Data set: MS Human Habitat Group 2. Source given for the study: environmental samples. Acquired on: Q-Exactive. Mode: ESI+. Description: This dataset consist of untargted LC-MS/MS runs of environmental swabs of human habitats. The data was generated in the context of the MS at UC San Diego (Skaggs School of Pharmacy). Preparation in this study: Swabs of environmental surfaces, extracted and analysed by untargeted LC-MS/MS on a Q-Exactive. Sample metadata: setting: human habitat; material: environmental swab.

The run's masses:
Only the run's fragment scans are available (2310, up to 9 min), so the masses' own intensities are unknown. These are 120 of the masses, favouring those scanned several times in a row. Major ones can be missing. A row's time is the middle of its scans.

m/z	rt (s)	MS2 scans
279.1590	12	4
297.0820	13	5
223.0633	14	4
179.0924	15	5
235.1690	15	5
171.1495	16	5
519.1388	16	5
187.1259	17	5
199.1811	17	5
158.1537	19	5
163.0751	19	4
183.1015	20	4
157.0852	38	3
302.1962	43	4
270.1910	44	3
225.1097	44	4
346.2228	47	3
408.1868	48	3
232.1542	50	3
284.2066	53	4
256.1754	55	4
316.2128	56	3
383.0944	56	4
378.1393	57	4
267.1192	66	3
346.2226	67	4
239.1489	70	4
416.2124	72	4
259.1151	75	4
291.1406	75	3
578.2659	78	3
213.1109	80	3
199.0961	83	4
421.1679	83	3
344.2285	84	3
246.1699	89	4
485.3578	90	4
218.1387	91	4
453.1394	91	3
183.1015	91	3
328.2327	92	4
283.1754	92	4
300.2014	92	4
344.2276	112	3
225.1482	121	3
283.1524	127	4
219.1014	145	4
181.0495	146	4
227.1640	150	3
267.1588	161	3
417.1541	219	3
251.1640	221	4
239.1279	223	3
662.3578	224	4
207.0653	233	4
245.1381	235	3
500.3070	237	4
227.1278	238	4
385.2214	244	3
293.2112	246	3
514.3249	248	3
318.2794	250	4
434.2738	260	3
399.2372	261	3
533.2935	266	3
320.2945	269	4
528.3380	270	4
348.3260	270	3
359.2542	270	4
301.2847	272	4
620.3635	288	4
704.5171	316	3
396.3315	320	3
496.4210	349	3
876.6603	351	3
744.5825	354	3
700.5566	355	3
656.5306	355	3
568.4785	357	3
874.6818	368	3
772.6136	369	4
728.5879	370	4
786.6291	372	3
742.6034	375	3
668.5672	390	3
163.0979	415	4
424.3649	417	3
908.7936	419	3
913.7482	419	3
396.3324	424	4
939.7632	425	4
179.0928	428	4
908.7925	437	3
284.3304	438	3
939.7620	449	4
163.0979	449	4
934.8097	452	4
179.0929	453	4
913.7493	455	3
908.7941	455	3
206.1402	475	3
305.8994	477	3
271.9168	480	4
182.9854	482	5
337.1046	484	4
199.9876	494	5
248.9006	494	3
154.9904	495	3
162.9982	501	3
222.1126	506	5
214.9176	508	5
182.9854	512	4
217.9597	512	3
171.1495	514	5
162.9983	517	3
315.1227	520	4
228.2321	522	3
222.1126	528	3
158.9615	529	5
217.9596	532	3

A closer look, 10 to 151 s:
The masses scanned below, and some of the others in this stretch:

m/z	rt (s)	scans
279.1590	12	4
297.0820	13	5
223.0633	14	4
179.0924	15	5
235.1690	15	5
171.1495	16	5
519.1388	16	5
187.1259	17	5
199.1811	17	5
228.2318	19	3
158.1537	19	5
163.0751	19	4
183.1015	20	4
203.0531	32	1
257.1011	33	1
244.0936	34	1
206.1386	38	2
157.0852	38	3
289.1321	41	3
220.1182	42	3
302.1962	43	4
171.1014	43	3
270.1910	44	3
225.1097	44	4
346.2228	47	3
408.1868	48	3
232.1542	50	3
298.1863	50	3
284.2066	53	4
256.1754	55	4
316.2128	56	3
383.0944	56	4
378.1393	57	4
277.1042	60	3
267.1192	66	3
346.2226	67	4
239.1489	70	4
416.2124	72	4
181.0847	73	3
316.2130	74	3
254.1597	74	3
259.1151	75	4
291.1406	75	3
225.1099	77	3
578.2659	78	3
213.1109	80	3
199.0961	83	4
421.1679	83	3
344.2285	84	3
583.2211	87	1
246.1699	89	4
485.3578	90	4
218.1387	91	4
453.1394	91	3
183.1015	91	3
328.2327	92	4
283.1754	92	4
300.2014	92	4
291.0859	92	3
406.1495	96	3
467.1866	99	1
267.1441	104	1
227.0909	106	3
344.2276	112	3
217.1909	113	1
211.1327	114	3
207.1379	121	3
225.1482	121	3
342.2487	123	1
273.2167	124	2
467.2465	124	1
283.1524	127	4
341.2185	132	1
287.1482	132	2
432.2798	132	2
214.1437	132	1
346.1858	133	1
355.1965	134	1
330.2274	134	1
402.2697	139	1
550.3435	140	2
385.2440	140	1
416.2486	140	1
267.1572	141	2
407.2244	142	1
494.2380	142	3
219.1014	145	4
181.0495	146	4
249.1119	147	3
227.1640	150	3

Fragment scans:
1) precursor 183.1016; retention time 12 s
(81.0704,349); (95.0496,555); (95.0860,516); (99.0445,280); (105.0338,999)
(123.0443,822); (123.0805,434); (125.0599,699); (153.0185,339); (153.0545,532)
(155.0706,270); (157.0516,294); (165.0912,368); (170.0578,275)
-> Ion C10H15O3+, likely [M+H]+ of C10H14O3; structure open. Confidence 0.84.
Fragment ions: m/z 165.0912 C10H13O2+ (loss of H2O) | m/z 155.0706 C8H11O3+ (loss of C2H4) | m/z 153.0545 C8H9O3+ (loss of C2H6) | m/z 125.0599 C7H9O2+ (loss of C3H6O) | m/z 123.0805 C8H11O+ (loss of C2H4O2) | m/z 123.0443 C7H7O2+ (loss of C3H8O) | m/z 105.0338 C7H5O+ | m/z 99.0445 C5H7O2+ (loss of C5H8O) | m/z 95.0860 C7H11+ (loss of C3H4O3) | m/z 95.0496 C6H7O+ (loss of C4H8O2) | m/z 81.0704 C6H9+ (loss of C4H6O3)

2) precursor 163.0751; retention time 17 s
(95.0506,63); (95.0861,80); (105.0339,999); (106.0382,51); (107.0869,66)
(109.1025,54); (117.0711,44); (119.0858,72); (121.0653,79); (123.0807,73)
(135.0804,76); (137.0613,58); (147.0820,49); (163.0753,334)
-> Ion formula C10H11O2+; adduct and structure open. Confidence 1.00.
Structure candidates for C10H10O2 [M+H]+, most likely first: Allyl benzoate, C=CCOC(=O)c1ccccc1: 38% | Benzoylacetone, CC(=O)CC(=O)c1ccccc1: 10% | cyclopropyl benzoate, O=C(OC1CC1)c1ccccc1: 6% | something else: 46%
Fragment ions: m/z 163.0753 precursor | m/z 135.0804 C9H11O+ (loss of CO) | m/z 121.0653 C8H9O+ (loss of C2H2O) | m/z 119.0858 C9H11+ (loss of CO2) | m/z 105.0339 C7H5O+ (loss of C3H6O)

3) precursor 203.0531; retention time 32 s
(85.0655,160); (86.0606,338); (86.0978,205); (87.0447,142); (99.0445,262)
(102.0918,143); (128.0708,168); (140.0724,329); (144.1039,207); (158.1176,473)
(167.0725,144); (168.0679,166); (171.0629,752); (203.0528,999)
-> Best ion formula, uncertain: C7H8N4NaO2+. This ion alone may not settle the call.

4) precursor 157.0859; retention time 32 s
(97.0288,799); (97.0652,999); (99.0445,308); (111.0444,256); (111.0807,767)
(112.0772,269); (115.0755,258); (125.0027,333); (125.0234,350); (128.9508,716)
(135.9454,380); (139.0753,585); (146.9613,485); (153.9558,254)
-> Ion C8H13O3+, likely [M+H]+ of C8H12O3; structure open. Confidence 0.91.
Fragment ions: m/z 139.0753 C8H11O2+ (loss of H2O) | m/z 115.0755 C6H11O2+ (loss of C2H2O) | m/z 111.0807 C7H11O+ (loss of CH2O2) | m/z 111.0444 C6H7O2+ (loss of C2H6O) | m/z 99.0445 C5H7O2+ (loss of C3H6O) | m/z 97.0652 C6H9O+ (loss of C2H4O2) | m/z 97.0288 C5H5O2+ (loss of C3H8O)

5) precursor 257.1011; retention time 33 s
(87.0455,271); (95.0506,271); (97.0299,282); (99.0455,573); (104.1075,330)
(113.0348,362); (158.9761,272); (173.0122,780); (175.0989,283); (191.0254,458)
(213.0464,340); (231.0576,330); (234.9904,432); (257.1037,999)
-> By mass alone: 113.0348 C4H5N2O2+, 104.1075 C5H14NO+. Commonly read as 104.1075 (choline), though other structures fit. Formula: undetermined. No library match.

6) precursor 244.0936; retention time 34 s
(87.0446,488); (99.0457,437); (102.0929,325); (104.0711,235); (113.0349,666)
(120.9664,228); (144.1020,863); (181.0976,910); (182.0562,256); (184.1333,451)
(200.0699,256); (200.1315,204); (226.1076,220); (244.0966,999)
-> By mass alone: 144.1020 C7H14NO2+, 113.0349 C4H5N2O2+, 104.0711 C4H10NO2+, 87.0446 C4H7O2+. Formula: undetermined. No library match.

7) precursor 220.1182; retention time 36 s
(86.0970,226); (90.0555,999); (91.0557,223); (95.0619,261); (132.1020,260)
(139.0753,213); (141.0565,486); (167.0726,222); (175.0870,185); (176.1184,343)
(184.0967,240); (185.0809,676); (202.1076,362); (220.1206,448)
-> Ion formula C9H18NO5+; adduct and structure open. Confidence 0.94.
Structure candidates for C9H17NO5 [M+H]+, most likely first: pantothenic acid, CC(C)(CO)C(O)C(=O)NCCC(=O)O: 27% | something else: 73%
Fragment ions: m/z 220.1206 precursor | m/z 202.1076 C9H16NO4+ (loss of H2O) | m/z 185.0809 C9H13O4+ (loss of H2O + NH3) | m/z 184.0967 C9H14NO3+ (loss of 2 H2O) | m/z 139.0753 C8H11O2+ | m/z 132.1020 C6H14NO2+ (loss of C3H4O3) | m/z 90.0555 C3H8NO2+ (loss of C6H10O3) | m/z 86.0970 C5H12N+ (loss of C4H6O5)

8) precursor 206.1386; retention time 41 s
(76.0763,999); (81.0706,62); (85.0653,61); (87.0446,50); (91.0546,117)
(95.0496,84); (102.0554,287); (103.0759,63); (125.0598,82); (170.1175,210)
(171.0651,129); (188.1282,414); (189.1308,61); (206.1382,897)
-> [M+H]+ of C9H19NO4. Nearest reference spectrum Dexpanthenol, CC(C)(CO)C(O)C(=O)NCCCO; the fit is partial, so an isomer is as likely.
Fragment ions: m/z 206.1382 precursor | m/z 188.1282 C9H18NO3+ (loss of H2O) | m/z 170.1175 C9H16NO2+ (loss of 2 H2O) | m/z 103.0759 C5H11O2+ (loss of C4H9NO2) | m/z 102.0554 C4H8NO2+ (loss of C5H12O2) | m/z 95.0496 C6H7O+ | m/z 85.0653 C5H9O+ (loss of C4H11NO3) | m/z 76.0763 C3H10NO+ (loss of C6H10O3)

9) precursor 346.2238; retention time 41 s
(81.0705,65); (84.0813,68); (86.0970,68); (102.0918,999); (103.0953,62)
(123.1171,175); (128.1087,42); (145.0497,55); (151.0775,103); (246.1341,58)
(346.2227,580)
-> Ion C17H32NO6+, likely [M+H]+ of C17H31NO6; structure open. Confidence 0.95.
Structure candidates for C17H31NO6 [M+H]+, most likely first: CC1(C)CC(OC(=O)CCC(=O)OCCO)CC(C)(C)N1CCO (in silico): 16% | CC1(C)CC(OCCOC(=O)CCC(=O)O)CC(C)(C)N1CCO (in silico): 5% | something else: 79%
Fragment ions: m/z 346.2227 precursor | m/z 246.1341 C11H20NO5+ (loss of C6H12O) | m/z 145.0497 C6H9O4+ | m/z 123.1171 C9H15+ | m/z 102.0918 C5H12NO+ | m/z 86.0970 C5H12N+ | m/z 84.0813 C5H10N+ | m/z 81.0705 C6H9+

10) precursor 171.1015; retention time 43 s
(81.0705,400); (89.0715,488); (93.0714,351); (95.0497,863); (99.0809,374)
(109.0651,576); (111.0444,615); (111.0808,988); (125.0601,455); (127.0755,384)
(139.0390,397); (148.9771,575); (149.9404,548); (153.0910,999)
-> Ion formula C9H15O3+; adduct and structure open. Confidence 1.00.
Fragment ions: m/z 153.0910 C9H13O2+ (loss of H2O) | m/z 127.0755 C7H11O2+ (loss of C2H4O) | m/z 125.0601 C7H9O2+ (loss of C2H6O) | m/z 111.0808 C7H11O+ (loss of C2H4O2) | m/z 111.0444 C6H7O2+ (loss of C3H8O) | m/z 109.0651 C7H9O+ (loss of C2H6O2) | m/z 99.0809 C6H11O+ (loss of C3H4O2) | m/z 95.0497 C6H7O+ (loss of C3H8O2) | m/z 81.0705 C6H9+ (loss of C3H6O3)

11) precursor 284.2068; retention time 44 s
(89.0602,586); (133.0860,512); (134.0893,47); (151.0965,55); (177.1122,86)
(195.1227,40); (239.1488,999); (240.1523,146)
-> [M+NH4]+ of C12H26O6; best candidate, uncertain: 3,6,9,12,15-Pentaoxaheptadecan-1-ol, CCOCCOCCOCCOCCOCCO. Confidence 0.55.
Structure candidates for C12H26O6 [M+NH4]+, most likely first: 3,6,9,12,15-Pentaoxaheptadecan-1-ol, CCOCCOCCOCCOCCOCCO: 55% | something else: 45%
Fragment ions: m/z 239.1488 C10H23O6+ (loss of C2H7N) | m/z 195.1227 C8H19O5+ (loss of C4H11NO) | m/z 151.0965 C6H15O4+ (loss of C6H15NO2) | m/z 89.0602 C4H9O2+

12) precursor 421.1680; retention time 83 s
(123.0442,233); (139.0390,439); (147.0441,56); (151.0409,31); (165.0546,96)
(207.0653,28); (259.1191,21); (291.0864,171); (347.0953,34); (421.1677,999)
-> Tentatively CCCCOC1OC(CO)C(OC2OC(CO)C(O)C(O)C2O)C(O)C1O or a related isomer (C16H30O11, [M+Na]+). This ion alone may not settle the call. Confidence 0.52.
Fragment ions: m/z 421.1677 precursor | m/z 347.0953 C12H20NaO10+ (loss of C4H10O) | m/z 259.1191 C12H19O6+ | m/z 207.0653 C11H11O4+ | m/z 165.0546 C9H9O3+ | m/z 147.0441 C9H7O2+ | m/z 139.0390 C7H7O3+ | m/z 123.0442 C7H7O2+

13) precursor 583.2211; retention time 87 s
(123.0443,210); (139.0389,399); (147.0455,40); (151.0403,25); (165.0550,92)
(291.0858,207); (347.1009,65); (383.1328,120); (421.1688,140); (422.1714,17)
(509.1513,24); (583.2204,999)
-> Ion C22H40NaO16+, likely [M+Na]+ of C22H40O16; structure open. This ion alone may not settle the call. Confidence 0.88.
Fragment ions: m/z 583.2204 precursor | m/z 421.1688 C16H30NaO11+ (loss of C6H10O5) | m/z 291.0858 C15H15O6+ | m/z 165.0550 C9H9O3+ | m/z 139.0389 C7H7O3+ | m/z 123.0443 C7H7O2+

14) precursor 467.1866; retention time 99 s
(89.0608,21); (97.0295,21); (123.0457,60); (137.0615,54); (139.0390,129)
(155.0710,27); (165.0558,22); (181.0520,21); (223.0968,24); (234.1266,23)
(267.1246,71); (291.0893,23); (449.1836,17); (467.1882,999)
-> By mass alone: 155.0710 C8H11O3+, 139.0390 C7H7O3+. Formula: undetermined. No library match.

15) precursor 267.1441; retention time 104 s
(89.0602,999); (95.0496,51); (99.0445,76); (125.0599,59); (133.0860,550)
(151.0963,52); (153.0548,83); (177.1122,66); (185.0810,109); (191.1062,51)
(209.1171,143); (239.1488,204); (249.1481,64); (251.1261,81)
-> Ion C11H23O7+, likely [M+H]+ of C11H22O7; structure open. Confidence 0.88.
Structure candidates for C11H22O7 [M+H]+, most likely first: O=COCCOCCOCCOCCOCCO (in silico): 20% | something else: 80%
Fragment ions: m/z 239.1488 C10H23O6+ (loss of CO) | m/z 185.0810 C9H13O4+ | m/z 153.0548 C8H9O3+ | m/z 151.0963 C6H15O4+ (loss of C5H8O3) | m/z 125.0599 C7H9O2+ | m/z 99.0445 C5H7O2+ | m/z 95.0496 C6H7O+ | m/z 89.0602 C4H9O2+ (loss of C7H14O5)

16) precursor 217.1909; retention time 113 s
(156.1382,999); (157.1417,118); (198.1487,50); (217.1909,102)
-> Ion C11H25N2O2+, likely [M+H]+ of C11H24N2O2; structure open. Confidence 0.88.
Fragment ions: m/z 217.1909 precursor | m/z 156.1382 C9H18NO+ (loss of C2H7NO)

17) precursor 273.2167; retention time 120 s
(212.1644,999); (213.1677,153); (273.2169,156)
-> Ranked ion formulas (unconfirmed): C14H29N2O3+, score 0.25. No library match.

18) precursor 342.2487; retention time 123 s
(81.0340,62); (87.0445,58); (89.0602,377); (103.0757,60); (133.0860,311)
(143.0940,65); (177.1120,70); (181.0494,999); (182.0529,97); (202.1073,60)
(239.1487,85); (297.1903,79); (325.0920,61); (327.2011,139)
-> Ion C15H36NO7+, likely [M+NH4]+ of C15H32O7; structure open.

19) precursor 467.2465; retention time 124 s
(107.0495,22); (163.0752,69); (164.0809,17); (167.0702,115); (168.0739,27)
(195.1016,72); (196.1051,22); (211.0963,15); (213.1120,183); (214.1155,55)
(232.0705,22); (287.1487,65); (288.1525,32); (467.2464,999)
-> Ion C19H40NaO11+, likely [M+Na]+ of C19H40O11; structure open. This ion alone may not settle the call. Confidence 0.91.
Fragment ions: m/z 467.2464 precursor | m/z 213.1120 C11H17O4+ | m/z 211.0963 C11H15O4+ | m/z 195.1016 C11H15O3+ | m/z 167.0702 C9H11O3+ | m/z 163.0752 C10H11O2+ | m/z 107.0495 C7H7O+

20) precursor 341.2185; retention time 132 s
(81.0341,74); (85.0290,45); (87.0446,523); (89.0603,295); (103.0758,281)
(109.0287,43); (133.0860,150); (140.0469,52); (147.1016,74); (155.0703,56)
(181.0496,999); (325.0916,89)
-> By mass alone: 147.1016 C7H15O3+, 103.0758 C5H11O2+, 89.0603 C4H9O2+, 87.0446 C4H7O2+, 81.0341 C5H5O+. Commonly read as 89.0603 (polyethylene glycol unit), though other structures fit. Formula: undetermined. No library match.

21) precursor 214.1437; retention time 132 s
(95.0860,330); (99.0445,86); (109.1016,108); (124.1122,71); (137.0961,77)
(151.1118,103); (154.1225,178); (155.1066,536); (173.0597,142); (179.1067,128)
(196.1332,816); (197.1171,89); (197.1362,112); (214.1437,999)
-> Ion formula C11H20NO3+; adduct and structure open. Confidence 1.00.
Fragment ions: m/z 214.1437 precursor | m/z 197.1171 C11H17O3+ (loss of NH3) | m/z 196.1332 C11H18NO2+ (loss of H2O) | m/z 179.1067 C11H15O2+ (loss of H2O + NH3) | m/z 155.1066 C9H15O2+ (loss of C2H5NO) | m/z 154.1225 C9H16NO+ (loss of C2H4O2) | m/z 151.1118 C10H15O+ (loss of CH5NO2) | m/z 137.0961 C9H13O+ (loss of C2H7NO2) | m/z 124.1122 C8H14N+ (loss of C3H6O3) | m/z 109.1016 C8H13+ (loss of C3H7NO3) | m/z 99.0445 C5H7O2+ (loss of C6H13NO) | m/z 95.0860 C7H11+ (loss of C4H9NO3)

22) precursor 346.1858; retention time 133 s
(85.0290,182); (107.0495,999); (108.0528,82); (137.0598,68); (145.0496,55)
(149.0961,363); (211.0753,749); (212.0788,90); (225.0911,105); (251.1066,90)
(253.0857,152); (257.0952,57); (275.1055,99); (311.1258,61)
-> Ion C16H28NO7+, likely [M+NH4]+ of C16H24O7; structure open. Confidence 0.99.
Structure candidates for C16H24O7 [M+NH4]+, most likely first: Rhododendrin, CC(CCc1ccc(O)cc1)OC1OC(CO)C(O)C(O)C1O: 46% | CC(O)CCc1ccc(OC2OC(CO)C(O)C(O)C2O)cc1: 17% | something else: 37%
Fragment ions: m/z 149.0961 C10H13O+ (loss of C6H15NO6) | m/z 145.0496 C6H9O4+ | m/z 137.0598 C8H9O2+ | m/z 107.0495 C7H7O+ | m/z 85.0290 C4H5O2+

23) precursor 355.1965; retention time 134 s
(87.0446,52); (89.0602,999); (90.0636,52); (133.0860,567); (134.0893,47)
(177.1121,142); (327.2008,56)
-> Ion formula C15H31O9+; adduct and structure open. This ion alone may not settle the call. Confidence 0.93.
Fragment ions: m/z 327.2008 C14H31O8+ (loss of CO) | m/z 89.0602 C4H9O2+ | m/z 87.0446 C4H7O2+

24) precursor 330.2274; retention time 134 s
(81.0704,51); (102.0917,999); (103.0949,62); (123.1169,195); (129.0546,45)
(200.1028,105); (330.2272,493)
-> Ion C17H32NO5+, likely [M+H]+ of C17H31NO5; structure open. Confidence 0.90.
Structure candidates for C17H31NO5 [M+H]+, most likely first: CCOC(=O)CCC(=O)OC1CC(C)(C)N(CCO)C(C)(C)C1 (in silico): 20% | CCOC(=O)CCC(=O)OC(C)N1C(C)(C)CC(O)CC1(C)C: 3% | something else: 77%
Fragment ions: m/z 330.2272 precursor | m/z 129.0546 C6H9O3+ | m/z 123.1169 C9H15+ | m/z 102.0917 C5H12NO+ | m/z 81.0704 C6H9+

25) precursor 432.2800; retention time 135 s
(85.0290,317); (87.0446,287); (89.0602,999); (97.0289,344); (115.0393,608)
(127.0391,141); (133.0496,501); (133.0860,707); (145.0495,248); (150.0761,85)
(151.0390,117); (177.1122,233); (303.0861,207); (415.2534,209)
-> [M+NH4]+ of C18H38O10; best candidate, uncertain: Nonaethylene glycol, OCCOCCOCCOCCOCCOCCOCCOCCOCCO. Confidence 0.69.
Structure candidates for C18H38O10 [M+NH4]+, most likely first: Nonaethylene glycol, OCCOCCOCCOCCOCCOCCOCCOCCOCCO: 69% | something else: 31%
Fragment ions: m/z 415.2534 C18H39O10+ (loss of NH3) | m/z 151.0390 C8H7O3+ | m/z 150.0761 C5H12NO4+ | m/z 145.0495 C6H9O4+ | m/z 133.0496 C5H9O4+ | m/z 127.0391 C6H7O3+ | m/z 115.0393 C5H7O3+ | m/z 97.0289 C5H5O2+ | m/z 89.0602 C4H9O2+ | m/z 87.0446 C4H7O2+ | m/z 85.0290 C4H5O2+

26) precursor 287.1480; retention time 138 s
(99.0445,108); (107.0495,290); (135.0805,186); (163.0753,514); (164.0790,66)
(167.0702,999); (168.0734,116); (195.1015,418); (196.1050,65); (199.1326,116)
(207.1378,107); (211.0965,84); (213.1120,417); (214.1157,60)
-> Ion C14H23O6+, likely [M+H]+ of C14H22O6; structure open. Confidence 0.85.
Structure candidates for C14H22O6 [M+H]+, most likely first: COc1cc(CCCO)cc(OC)c1OC(CO)CO: 14% | something else: 86%
Fragment ions: m/z 213.1120 C11H17O4+ (loss of C3H6O2) | m/z 211.0965 C11H15O4+ (loss of C3H8O2) | m/z 207.1378 C13H19O2+ (loss of CH4O4) | m/z 199.1326 C11H19O3+ (loss of C3H4O3) | m/z 195.1015 C11H15O3+ (loss of C3H8O3) | m/z 167.0702 C9H11O3+ (loss of C5H12O3) | m/z 135.0805 C9H11O+ (loss of C5H12O5) | m/z 107.0495 C7H7O+ (loss of C7H16O5) | m/z 99.0445 C5H7O2+ (loss of C9H16O4)

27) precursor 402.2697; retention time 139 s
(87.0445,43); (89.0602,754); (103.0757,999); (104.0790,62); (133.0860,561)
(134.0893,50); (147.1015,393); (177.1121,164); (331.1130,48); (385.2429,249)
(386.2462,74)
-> [M+NH4]+ of C17H36O9, probably COCCOCCOCCOCCOCCOCCOCCOCCO. Confidence 0.77.
Structure candidates for C17H36O9 [M+NH4]+, most likely first: COCCOCCOCCOCCOCCOCCOCCOCCO: 77% | something else: 23%
Fragment ions: m/z 385.2429 C17H37O9+ (loss of NH3) | m/z 147.1015 C7H15O3+ (*CCOCCOCCOC) | m/z 103.0757 C5H11O2+ (*CCOCCOC) | m/z 89.0602 C4H9O2+ | m/z 87.0445 C4H7O2+

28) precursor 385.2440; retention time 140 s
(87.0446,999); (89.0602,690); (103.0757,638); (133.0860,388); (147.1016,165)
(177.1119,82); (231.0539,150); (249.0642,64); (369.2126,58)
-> Comes out with scan 27, and the two masses fit one molecule, C17H36O9, as [M+NH4]+ there and [M+H]+ here. That would make the ion C17H37O9+.
Structure candidates for C17H36O9 [M+H]+, most likely first: COCCOCCOCCOCCOCCOCCOCCOCCO: 49% | something else: 51%
Fragment ions: m/z 369.2126 C16H33O9+ (loss of CH4) | m/z 147.1016 C7H15O3+ | m/z 103.0757 C5H11O2+ | m/z 89.0602 C4H9O2+ | m/z 87.0446 C4H7O2+

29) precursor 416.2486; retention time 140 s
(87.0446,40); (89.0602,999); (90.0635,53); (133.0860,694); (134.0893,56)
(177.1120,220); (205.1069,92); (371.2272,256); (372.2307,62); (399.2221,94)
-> Ion C17H38NO10+, likely [M+NH4]+ of C17H34O10; structure open. Confidence 0.92.
Structure candidates for C17H34O10 [M+NH4]+, most likely first: O=COCCOCCOCCOCCOCCOCCOCCOCCO (in silico): 20% | something else: 80%
Fragment ions: m/z 399.2221 C17H35O10+ (loss of NH3) | m/z 371.2272 C16H35O9+ (loss of CH3NO) | m/z 205.1069 C9H17O5+ | m/z 89.0602 C4H9O2+ | m/z 87.0446 C4H7O2+

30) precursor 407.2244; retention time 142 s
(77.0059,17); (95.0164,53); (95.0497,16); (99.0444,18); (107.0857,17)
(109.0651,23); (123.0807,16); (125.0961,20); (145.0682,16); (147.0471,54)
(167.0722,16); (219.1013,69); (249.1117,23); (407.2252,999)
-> Comes out with scan 27, and together they fit one molecule, C17H36O9, as [M+NH4]+ there and [M+Na]+ here. That would make the ion C17H36NaO9+.

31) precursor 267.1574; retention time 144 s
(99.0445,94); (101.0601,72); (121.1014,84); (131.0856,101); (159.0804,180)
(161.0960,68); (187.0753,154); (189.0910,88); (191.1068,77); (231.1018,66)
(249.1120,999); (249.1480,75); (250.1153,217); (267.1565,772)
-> By mass alone: 131.0856 C10H11+, 121.1014 C9H13+, 101.0601 C5H9O2+, 99.0445 C5H7O2+. Formula: undetermined. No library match.

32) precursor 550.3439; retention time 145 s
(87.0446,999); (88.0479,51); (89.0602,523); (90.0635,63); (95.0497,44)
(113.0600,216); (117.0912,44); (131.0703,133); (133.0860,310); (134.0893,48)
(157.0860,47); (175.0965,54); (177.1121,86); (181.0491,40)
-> Ion C23H52NO13+, likely [M+NH4]+ of C23H48O13; structure open. Confidence 0.85.
Fragment ions: m/z 181.0491 C9H9O4+ | m/z 175.0965 C8H15O4+ | m/z 157.0860 C8H13O3+ | m/z 131.0703 C6H11O3+ | m/z 117.0912 C6H13O2+ | m/z 113.0600 C6H9O2+ | m/z 95.0497 C6H7O+ | m/z 89.0602 C4H9O2+ | m/z 87.0446 C4H7O2+

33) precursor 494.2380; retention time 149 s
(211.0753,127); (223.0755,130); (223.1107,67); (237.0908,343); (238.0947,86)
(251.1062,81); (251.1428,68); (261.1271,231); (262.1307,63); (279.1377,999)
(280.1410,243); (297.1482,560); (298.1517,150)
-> Ion formula C25H36NO9+; adduct and structure open.

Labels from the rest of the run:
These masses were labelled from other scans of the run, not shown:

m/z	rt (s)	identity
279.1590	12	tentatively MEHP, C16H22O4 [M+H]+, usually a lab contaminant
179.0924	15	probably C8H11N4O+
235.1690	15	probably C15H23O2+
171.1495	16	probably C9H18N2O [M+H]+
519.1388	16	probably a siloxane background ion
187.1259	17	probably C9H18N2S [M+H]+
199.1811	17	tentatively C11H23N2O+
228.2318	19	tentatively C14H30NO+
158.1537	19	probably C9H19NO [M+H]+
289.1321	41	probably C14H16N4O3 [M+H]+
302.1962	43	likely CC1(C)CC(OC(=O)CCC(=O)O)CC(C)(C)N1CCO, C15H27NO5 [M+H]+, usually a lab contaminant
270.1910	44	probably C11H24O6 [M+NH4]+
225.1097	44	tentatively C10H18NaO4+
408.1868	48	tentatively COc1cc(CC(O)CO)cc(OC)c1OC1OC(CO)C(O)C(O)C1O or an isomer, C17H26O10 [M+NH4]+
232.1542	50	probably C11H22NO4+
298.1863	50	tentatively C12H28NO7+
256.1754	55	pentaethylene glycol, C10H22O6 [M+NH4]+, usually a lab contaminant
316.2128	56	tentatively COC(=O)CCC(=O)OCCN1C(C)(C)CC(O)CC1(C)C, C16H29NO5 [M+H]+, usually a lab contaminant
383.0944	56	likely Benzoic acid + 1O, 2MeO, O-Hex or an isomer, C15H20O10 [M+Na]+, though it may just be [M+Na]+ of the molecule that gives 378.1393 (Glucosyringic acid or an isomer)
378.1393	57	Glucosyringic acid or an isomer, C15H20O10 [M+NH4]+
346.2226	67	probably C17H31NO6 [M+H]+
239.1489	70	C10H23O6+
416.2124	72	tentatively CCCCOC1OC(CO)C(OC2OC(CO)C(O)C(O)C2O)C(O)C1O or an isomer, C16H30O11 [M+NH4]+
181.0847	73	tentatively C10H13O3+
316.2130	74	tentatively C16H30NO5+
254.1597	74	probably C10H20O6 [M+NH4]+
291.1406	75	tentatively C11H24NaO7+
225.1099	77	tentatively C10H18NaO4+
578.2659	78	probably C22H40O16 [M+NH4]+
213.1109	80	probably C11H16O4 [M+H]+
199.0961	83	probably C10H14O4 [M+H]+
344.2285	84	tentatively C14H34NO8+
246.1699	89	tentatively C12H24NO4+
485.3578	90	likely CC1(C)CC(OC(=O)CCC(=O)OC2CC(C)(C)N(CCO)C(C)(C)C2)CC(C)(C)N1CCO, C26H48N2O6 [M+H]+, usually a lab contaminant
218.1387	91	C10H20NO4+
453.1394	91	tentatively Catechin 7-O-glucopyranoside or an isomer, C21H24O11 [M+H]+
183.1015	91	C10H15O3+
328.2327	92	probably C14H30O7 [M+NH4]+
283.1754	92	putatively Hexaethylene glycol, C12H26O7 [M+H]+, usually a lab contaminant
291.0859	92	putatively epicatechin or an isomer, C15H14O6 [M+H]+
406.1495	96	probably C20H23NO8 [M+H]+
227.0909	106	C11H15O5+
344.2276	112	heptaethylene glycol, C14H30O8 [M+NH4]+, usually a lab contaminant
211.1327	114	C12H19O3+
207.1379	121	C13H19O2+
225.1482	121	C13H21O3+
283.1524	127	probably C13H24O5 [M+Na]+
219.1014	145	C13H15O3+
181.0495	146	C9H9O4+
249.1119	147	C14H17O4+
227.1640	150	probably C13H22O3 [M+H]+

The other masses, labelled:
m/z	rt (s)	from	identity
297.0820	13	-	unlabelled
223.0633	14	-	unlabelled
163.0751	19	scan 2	C10H11O2+
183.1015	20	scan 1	probably C10H14O3 [M+H]+
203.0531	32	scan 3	tentatively C7H8N4NaO2+
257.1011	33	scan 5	unlabelled
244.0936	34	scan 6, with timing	probably [M+K]+ of the molecule that gives 206.1386 (tentatively Dexpanthenol or an isomer)
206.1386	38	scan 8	tentatively Dexpanthenol or an isomer, C9H19NO4 [M+H]+
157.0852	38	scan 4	probably C8H12O3 [M+H]+
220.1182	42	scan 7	C9H18NO5+
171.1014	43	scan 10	C9H15O3+
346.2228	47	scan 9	probably C17H31NO6 [M+H]+
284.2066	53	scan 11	tentatively 3,6,9,12,15-Pentaoxaheptadecan-1-ol, C12H26O6 [M+NH4]+, usually a lab contaminant
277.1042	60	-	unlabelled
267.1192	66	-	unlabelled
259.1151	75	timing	probably [M+Na]+ of the molecule that gives 254.1597 (C10H20O6)
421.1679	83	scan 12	tentatively CCCCOC1OC(CO)C(OC2OC(CO)C(O)C(O)C2O)C(O)C1O or an isomer, C16H30O11 [M+Na]+
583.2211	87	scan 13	probably C22H40O16 [M+Na]+
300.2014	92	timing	probably [M+NH4]+ of the molecule that gives 283.1754 (putatively Hexaethylene glycol), usually a lab contaminant
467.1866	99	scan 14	unlabelled
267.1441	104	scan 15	probably C11H22O7 [M+H]+
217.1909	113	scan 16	probably C11H24N2O2 [M+H]+
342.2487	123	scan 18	probably C15H32O7 [M+NH4]+
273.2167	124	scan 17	unlabelled
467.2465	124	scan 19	probably C19H40O11 [M+Na]+
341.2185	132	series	probably a PEG-type polymer or detergent, in a series with steps of C2H4O
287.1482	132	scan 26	probably C14H22O6 [M+H]+
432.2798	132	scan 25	tentatively Nonaethylene glycol, C18H38O10 [M+NH4]+, usually a lab contaminant
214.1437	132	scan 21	C11H20NO3+
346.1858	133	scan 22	probably C16H24O7 [M+NH4]+
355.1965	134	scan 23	probably C15H31O9+, in a PEG-type series, so probably a contaminant
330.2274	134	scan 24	probably C17H31NO5 [M+H]+
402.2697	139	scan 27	likely COCCOCCOCCOCCOCCOCCOCCOCCO, C17H36O9 [M+NH4]+, usually a lab contaminant
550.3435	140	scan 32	probably C23H48O13 [M+NH4]+, in a PEG-type series, so probably a contaminant
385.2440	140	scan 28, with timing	probably [M+H]+ of the molecule that gives 402.2697 (likely COCCOCCOCCOCCOCCOCCOCCOCCO), usually a lab contaminant
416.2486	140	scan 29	probably C17H34O10 [M+NH4]+, in a PEG-type series, so probably a contaminant
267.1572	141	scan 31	unlabelled
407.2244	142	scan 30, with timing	probably [M+Na]+ of the molecule that gives 402.2697 (likely COCCOCCOCCOCCOCCOCCOCCOCCO), usually a lab contaminant
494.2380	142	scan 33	probably C25H36NO9+

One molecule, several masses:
- At 38 s, 2 masses probably come from one molecule, tentatively Dexpanthenol or an isomer (C9H19NO4): 206.1386 [M+H]+ and 244.0936 [M+K]+.
- At 74 s, 2 masses probably come from one molecule, C10H20O6: 254.1597 [M+NH4]+ and 259.1151 [M+Na]+.
- At 92 s, 2 masses probably come from one molecule, putatively Hexaethylene glycol (C12H26O7), usually a lab contaminant: 283.1754 [M+H]+ and 300.2014 [M+NH4]+.
- At 139 s, 3 masses probably come from one molecule, likely COCCOCCOCCOCCOCCOCCOCCOCCO (C17H36O9), usually a lab contaminant: 402.2697 [M+NH4]+, 385.2440 [M+H]+ and 407.2244 [M+Na]+.